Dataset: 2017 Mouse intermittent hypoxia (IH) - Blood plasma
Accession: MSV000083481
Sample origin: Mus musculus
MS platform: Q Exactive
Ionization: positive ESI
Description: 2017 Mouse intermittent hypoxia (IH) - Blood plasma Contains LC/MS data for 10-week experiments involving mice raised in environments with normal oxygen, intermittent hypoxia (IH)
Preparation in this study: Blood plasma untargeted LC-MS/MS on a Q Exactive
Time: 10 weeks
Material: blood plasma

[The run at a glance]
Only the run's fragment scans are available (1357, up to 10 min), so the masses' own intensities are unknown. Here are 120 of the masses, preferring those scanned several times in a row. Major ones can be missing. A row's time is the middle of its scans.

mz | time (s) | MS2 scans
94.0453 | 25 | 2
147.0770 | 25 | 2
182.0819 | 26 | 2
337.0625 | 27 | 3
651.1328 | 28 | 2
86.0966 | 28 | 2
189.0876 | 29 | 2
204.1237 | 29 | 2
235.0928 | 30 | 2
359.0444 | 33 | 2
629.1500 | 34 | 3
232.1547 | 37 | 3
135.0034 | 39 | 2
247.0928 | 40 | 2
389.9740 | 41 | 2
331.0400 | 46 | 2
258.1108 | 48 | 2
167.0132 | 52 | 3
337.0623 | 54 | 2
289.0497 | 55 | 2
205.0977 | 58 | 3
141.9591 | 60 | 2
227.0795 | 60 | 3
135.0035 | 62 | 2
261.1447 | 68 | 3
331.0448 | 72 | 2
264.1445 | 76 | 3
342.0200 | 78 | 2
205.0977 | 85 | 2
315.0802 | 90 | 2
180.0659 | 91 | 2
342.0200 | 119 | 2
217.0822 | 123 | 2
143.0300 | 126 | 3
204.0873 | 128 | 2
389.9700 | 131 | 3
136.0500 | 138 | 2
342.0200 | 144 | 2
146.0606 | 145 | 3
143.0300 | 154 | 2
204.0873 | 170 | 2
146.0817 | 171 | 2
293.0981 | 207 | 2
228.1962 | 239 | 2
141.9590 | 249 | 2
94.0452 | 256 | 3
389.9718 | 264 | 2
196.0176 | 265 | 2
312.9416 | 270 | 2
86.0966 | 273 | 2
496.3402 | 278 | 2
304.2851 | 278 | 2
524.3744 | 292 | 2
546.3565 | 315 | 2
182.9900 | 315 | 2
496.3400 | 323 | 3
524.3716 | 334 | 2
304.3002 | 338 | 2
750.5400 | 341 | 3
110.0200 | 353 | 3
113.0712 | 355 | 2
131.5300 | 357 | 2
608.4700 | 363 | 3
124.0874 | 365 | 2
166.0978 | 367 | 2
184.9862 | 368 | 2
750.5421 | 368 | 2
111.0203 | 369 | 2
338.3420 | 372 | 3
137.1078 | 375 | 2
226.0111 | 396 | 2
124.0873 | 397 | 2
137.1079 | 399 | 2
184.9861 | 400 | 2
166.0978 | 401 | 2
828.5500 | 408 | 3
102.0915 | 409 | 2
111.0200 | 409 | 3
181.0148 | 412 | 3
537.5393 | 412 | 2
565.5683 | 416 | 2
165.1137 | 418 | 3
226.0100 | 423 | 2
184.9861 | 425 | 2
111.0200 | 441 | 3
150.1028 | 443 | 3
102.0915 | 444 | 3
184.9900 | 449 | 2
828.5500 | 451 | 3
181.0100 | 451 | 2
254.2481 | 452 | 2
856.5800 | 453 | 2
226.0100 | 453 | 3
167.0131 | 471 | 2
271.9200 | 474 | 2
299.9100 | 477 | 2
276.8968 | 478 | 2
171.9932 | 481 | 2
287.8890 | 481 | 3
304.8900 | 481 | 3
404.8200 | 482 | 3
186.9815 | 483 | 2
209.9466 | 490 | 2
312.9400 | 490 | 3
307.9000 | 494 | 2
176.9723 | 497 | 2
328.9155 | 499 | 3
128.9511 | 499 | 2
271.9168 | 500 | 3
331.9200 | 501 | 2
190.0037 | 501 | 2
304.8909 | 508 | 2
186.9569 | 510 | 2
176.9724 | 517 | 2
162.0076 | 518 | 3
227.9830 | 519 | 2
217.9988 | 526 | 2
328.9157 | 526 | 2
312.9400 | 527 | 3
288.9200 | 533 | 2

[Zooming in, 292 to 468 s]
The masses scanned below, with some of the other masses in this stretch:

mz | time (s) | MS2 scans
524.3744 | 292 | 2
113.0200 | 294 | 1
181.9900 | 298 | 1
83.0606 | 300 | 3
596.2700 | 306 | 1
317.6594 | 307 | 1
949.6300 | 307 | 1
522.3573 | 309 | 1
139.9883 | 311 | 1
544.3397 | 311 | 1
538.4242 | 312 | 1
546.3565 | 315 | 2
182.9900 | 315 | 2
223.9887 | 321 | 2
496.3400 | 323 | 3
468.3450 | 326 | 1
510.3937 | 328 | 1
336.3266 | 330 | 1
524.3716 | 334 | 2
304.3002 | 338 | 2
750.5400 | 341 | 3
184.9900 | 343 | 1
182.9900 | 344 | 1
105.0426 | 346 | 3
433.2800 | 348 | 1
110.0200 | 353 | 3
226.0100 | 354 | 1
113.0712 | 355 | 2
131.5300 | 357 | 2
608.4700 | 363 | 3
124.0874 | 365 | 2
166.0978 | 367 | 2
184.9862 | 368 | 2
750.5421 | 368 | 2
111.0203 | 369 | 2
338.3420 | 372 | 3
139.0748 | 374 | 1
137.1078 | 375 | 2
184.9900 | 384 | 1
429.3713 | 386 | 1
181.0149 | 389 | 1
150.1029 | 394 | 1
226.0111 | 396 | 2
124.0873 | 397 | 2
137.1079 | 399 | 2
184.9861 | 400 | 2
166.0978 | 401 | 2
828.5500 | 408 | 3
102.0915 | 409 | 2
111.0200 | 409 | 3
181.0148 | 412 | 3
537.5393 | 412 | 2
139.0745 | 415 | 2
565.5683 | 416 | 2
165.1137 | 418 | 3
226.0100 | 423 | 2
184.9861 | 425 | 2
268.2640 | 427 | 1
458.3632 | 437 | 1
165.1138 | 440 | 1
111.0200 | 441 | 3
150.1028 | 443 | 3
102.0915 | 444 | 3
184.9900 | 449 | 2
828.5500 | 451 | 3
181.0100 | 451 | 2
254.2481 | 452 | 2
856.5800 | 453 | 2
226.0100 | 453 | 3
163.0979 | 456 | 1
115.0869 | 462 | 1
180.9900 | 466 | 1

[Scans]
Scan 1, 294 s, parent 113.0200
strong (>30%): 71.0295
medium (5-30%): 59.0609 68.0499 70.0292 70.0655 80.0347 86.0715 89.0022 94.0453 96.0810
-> No formula scored well. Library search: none.

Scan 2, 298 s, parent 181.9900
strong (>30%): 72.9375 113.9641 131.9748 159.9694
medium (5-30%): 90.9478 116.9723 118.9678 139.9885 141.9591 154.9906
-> Reads as inorganic or metal-containing ion.

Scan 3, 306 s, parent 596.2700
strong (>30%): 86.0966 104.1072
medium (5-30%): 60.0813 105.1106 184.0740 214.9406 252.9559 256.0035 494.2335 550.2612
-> By mass alone: 104.1072 C5H14NO+, 86.0966 C5H12N+, 60.0813 C3H10N+. Commonly read as 104.1072 (choline), though other structures fit. No formula scored well. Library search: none.

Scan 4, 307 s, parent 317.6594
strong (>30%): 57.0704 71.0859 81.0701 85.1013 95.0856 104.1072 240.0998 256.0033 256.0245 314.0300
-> By mass alone: 104.1072 C5H14NO+, 95.0856 C7H11+, 85.1013 C6H13+, 81.0701 C6H9+, 71.0859 C5H11+, 57.0704 C4H9+. Commonly read as 104.1072 (choline), though other structures fit. No formula scored well. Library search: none.

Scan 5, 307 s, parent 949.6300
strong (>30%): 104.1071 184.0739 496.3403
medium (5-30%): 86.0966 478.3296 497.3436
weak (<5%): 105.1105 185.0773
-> By mass alone: 104.1071 C5H14NO+, 86.0966 C5H12N+. Commonly read as 104.1071 (choline), though other structures fit. No formula scored well. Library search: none.

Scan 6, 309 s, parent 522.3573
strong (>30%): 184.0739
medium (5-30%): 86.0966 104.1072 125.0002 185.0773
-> lysophosphatidylcholine; LPC 18:1; C26H52NO7P; [M+H]+. Double-bond position and branching are not determined.
Peak assignments: m/z 86.0966 C5H12N+; m/z 104.1072 C5H14NO+; m/z 125.0002 C2H6O4P+; m/z 184.0739 C5H15NO4P+

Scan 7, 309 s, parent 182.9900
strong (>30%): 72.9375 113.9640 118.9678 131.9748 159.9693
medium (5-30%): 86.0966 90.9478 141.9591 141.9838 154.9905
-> Reads as inorganic or metal-containing ion.

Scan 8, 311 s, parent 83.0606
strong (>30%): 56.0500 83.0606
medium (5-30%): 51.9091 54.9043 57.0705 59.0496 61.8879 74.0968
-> [M+H]+ of C4H6N2; best candidate, uncertain: Fomepizole, Cc1cn[nH]c1.

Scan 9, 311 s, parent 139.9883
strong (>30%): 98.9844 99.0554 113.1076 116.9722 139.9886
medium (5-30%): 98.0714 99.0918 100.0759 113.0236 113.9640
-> No formula scored well. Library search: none.

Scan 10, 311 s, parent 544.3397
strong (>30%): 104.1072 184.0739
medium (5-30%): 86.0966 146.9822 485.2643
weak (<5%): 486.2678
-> Elutes with scan 6, and the two masses fit one molecule, C26H52NO7P, as [M+H]+ there and [M+Na]+ here. From this scan alone: A weak lead: LPC 20:4, C28H50NO7P, [M+H]+.
Peak assignments: m/z 86.0966 C5H12N+; m/z 104.1072 C5H14NO+; m/z 184.0739 C5H15NO4P+

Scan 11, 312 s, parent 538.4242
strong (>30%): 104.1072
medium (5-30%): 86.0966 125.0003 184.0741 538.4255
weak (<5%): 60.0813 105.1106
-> Likely formula C28H60NO6P ([M+H]+, ion C28H61NO6P+). Class: Glycerophospholipids.
Peak assignments: m/z 60.0813 C3H10N+; m/z 86.0966 C5H12N+; m/z 104.1072 C5H14NO+; m/z 125.0003 C2H6O4P+; m/z 184.0741 C5H15NO4P+; m/z 538.4255 precursor

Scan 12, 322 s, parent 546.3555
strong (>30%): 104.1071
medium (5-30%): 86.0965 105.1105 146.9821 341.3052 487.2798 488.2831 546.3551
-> Likely formula C26H54NO7P ([M+Na]+, ion C26H54NNaO7P+). Class: Glycerophospholipids.
Peak assignments: m/z 86.0965 C5H12N+; m/z 104.1071 C5H14NO+; m/z 146.9821 C2H5NaO4P+; m/z 341.3052 C21H41O3+; m/z 487.2798 C23H45NaO7P+ (C3H9N lost); m/z 546.3551 precursor

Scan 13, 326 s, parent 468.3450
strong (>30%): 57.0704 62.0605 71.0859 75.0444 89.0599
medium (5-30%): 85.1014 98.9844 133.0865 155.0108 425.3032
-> Likely the lipid LPE O-18:0 (C23H50NO6P, [M+H]+).
Peak assignments: m/z 57.0704 C4H9+; m/z 62.0605 C2H8NO+; m/z 71.0859 C5H11+; m/z 75.0444 C3H7O2+; m/z 85.1014 C6H13+; m/z 98.9844 H4O4P+; m/z 155.0108 C3H8O5P+; m/z 425.3032 C21H46O6P+ (C2H5N lost)

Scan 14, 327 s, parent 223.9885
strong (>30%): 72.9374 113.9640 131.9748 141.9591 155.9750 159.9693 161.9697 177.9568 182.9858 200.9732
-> Reads as inorganic or metal-containing ion.

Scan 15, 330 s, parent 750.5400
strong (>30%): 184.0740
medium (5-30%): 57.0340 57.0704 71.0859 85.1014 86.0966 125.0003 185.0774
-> Best ion formula, uncertain: C43H77NO7P+. Class: Glycerophospholipids.
Peak assignments: m/z 57.0340 C3H5O+; m/z 57.0704 C4H9+; m/z 71.0859 C5H11+; m/z 85.1014 C6H13+; m/z 86.0966 C5H12N+; m/z 125.0003 C2H6O4P+; m/z 184.0740 C5H15NO4P+

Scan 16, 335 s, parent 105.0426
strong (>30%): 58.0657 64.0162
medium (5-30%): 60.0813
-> Best ion formula, uncertain: C4H6N2Na+. This ion alone may not settle the call.
Peak assignments: m/z 64.0162 C2H3NNa+ (C2H3N lost)

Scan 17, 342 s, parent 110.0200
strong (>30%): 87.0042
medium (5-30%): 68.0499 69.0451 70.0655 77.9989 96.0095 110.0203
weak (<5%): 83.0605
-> No formula scored well. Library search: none.

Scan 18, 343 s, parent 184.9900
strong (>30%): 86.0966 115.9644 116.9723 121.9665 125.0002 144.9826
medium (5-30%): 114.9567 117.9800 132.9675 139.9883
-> Reads as inorganic or metal-containing ion.

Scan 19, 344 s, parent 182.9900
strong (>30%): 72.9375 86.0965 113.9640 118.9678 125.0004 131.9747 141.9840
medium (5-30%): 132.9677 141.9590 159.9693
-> Reads as inorganic or metal-containing ion.

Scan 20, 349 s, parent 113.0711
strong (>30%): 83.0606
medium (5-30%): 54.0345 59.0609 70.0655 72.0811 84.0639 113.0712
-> Likely formula C5H8N2O ([M+H]+, ion C5H9N2O+).
Peak assignments: m/z 54.0345 C3H4N+ (C2H5NO lost); m/z 59.0609 C2H7N2+ (C3H2O lost); m/z 70.0655 C4H8N+ (HNCO lost); m/z 83.0606 C4H7N2+ (CH2O lost); m/z 113.0712 precursor

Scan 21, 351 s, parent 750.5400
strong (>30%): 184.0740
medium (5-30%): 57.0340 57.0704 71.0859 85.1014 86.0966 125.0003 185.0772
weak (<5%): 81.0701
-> Best ion formula, uncertain: C43H77NO7P+. Class: Glycerophospholipids.
Peak assignments: m/z 57.0340 C3H5O+; m/z 57.0704 C4H9+; m/z 71.0859 C5H11+; m/z 81.0701 C6H9+; m/z 85.1014 C6H13+; m/z 86.0966 C5H12N+; m/z 125.0003 C2H6O4P+; m/z 184.0740 C5H15NO4P+

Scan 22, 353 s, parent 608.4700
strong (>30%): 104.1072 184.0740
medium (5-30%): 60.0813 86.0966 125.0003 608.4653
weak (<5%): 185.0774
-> Likely the lipid LPC 24:0 (C32H66NO7P, [M+H]+).
Peak assignments: m/z 60.0813 C3H10N+; m/z 86.0966 C5H12N+; m/z 104.1072 C5H14NO+; m/z 125.0003 C2H6O4P+; m/z 184.0740 C5H15NO4P+; m/z 608.4653 precursor

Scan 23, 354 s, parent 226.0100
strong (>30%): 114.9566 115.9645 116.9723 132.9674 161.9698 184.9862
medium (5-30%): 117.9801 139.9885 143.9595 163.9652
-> Reads as inorganic or metal-containing ion.

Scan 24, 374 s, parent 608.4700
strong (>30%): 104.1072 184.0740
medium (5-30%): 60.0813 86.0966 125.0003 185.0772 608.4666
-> Likely the lipid LPC 24:0 (C32H66NO7P, [M+H]+).
Peak assignments: m/z 60.0813 C3H10N+; m/z 86.0966 C5H12N+; m/z 104.1072 C5H14NO+; m/z 125.0003 C2H6O4P+; m/z 184.0740 C5H15NO4P+; m/z 608.4666 precursor

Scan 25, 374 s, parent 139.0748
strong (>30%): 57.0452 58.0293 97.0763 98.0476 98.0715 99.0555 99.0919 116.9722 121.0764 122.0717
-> Best ion formula, uncertain: C8H11O2+. May be an in-source fragment.

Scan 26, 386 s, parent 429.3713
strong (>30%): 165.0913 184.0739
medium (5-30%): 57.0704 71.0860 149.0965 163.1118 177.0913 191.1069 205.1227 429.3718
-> By mass alone: 149.0965 C10H13O+, 71.0860 C5H11+, 57.0704 C4H9+. No formula scored well. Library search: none.

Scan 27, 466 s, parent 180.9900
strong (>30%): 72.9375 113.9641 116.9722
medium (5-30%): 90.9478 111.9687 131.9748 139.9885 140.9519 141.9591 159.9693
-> Reads as inorganic or metal-containing ion.

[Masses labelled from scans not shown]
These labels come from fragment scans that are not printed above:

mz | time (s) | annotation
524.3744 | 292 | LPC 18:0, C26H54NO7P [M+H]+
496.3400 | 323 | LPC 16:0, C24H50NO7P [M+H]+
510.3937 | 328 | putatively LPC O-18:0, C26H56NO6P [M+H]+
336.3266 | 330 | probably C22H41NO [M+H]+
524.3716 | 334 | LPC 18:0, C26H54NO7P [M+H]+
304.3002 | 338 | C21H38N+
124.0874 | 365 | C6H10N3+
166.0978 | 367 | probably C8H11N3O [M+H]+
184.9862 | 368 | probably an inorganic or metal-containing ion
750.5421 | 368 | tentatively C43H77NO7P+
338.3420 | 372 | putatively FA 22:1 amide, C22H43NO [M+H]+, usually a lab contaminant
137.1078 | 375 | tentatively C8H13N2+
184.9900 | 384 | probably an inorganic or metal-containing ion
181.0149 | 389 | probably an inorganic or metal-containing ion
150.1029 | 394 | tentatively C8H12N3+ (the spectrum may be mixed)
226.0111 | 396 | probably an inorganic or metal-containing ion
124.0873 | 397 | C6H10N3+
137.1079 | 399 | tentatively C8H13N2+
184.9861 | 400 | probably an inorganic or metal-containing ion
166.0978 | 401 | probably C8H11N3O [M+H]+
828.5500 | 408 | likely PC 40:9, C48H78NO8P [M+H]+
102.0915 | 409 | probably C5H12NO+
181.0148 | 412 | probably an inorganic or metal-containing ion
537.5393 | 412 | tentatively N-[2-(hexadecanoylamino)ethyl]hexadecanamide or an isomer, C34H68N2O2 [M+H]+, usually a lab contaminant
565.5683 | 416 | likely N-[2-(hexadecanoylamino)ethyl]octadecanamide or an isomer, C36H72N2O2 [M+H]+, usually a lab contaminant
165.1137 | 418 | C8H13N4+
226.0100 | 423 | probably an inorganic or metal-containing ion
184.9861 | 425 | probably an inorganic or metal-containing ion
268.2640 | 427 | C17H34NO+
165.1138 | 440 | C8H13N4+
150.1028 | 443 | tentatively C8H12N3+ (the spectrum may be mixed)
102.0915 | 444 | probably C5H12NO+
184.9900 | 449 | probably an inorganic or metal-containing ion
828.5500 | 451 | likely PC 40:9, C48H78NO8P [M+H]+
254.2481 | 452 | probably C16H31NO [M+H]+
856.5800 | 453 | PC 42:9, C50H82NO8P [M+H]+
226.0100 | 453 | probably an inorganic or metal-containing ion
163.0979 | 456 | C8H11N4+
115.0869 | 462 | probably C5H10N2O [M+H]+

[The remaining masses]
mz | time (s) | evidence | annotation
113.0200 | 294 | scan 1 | unlabelled
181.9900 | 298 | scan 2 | probably an inorganic or metal-containing ion
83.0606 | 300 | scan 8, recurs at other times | tentatively Fomepizole, C4H6N2 [M+H]+ (perhaps background, or a peak's tail)
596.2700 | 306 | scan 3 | unlabelled
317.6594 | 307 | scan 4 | unlabelled
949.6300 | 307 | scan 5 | unlabelled
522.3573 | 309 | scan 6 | LPC 18:1, C26H52NO7P [M+H]+
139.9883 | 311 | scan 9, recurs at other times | unlabelled (perhaps background, or a peak's tail)
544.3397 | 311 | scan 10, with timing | tentatively LPC 20:4, C28H50NO7P [M+H]+, though it may just be [M+Na]+ of the molecule that gives 522.3573 (LPC 18:1)
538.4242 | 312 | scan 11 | probably C28H60NO6P [M+H]+
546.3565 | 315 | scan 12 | probably C26H54NO7P [M+Na]+
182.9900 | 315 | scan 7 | probably an inorganic or metal-containing ion
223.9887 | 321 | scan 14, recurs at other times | probably an inorganic or metal-containing ion (perhaps background, or a peak's tail)
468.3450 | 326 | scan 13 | likely LPE O-18:0, C23H50NO6P [M+H]+
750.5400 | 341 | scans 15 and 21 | tentatively C43H77NO7P+
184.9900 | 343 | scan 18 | probably an inorganic or metal-containing ion
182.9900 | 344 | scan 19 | probably an inorganic or metal-containing ion
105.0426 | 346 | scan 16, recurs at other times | tentatively C4H6N2Na+ (perhaps background, or a peak's tail)
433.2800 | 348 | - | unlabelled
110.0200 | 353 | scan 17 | unlabelled
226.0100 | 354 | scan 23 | probably an inorganic or metal-containing ion
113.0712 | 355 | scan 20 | probably C5H8N2O [M+H]+
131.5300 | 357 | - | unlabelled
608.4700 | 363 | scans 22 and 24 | likely LPC 24:0, C32H66NO7P [M+H]+
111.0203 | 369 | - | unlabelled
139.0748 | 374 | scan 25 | tentatively C8H11O2+
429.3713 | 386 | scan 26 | unlabelled
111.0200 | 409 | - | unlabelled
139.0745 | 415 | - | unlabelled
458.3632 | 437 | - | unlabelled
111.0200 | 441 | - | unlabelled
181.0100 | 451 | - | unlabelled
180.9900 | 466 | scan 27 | probably an inorganic or metal-containing ion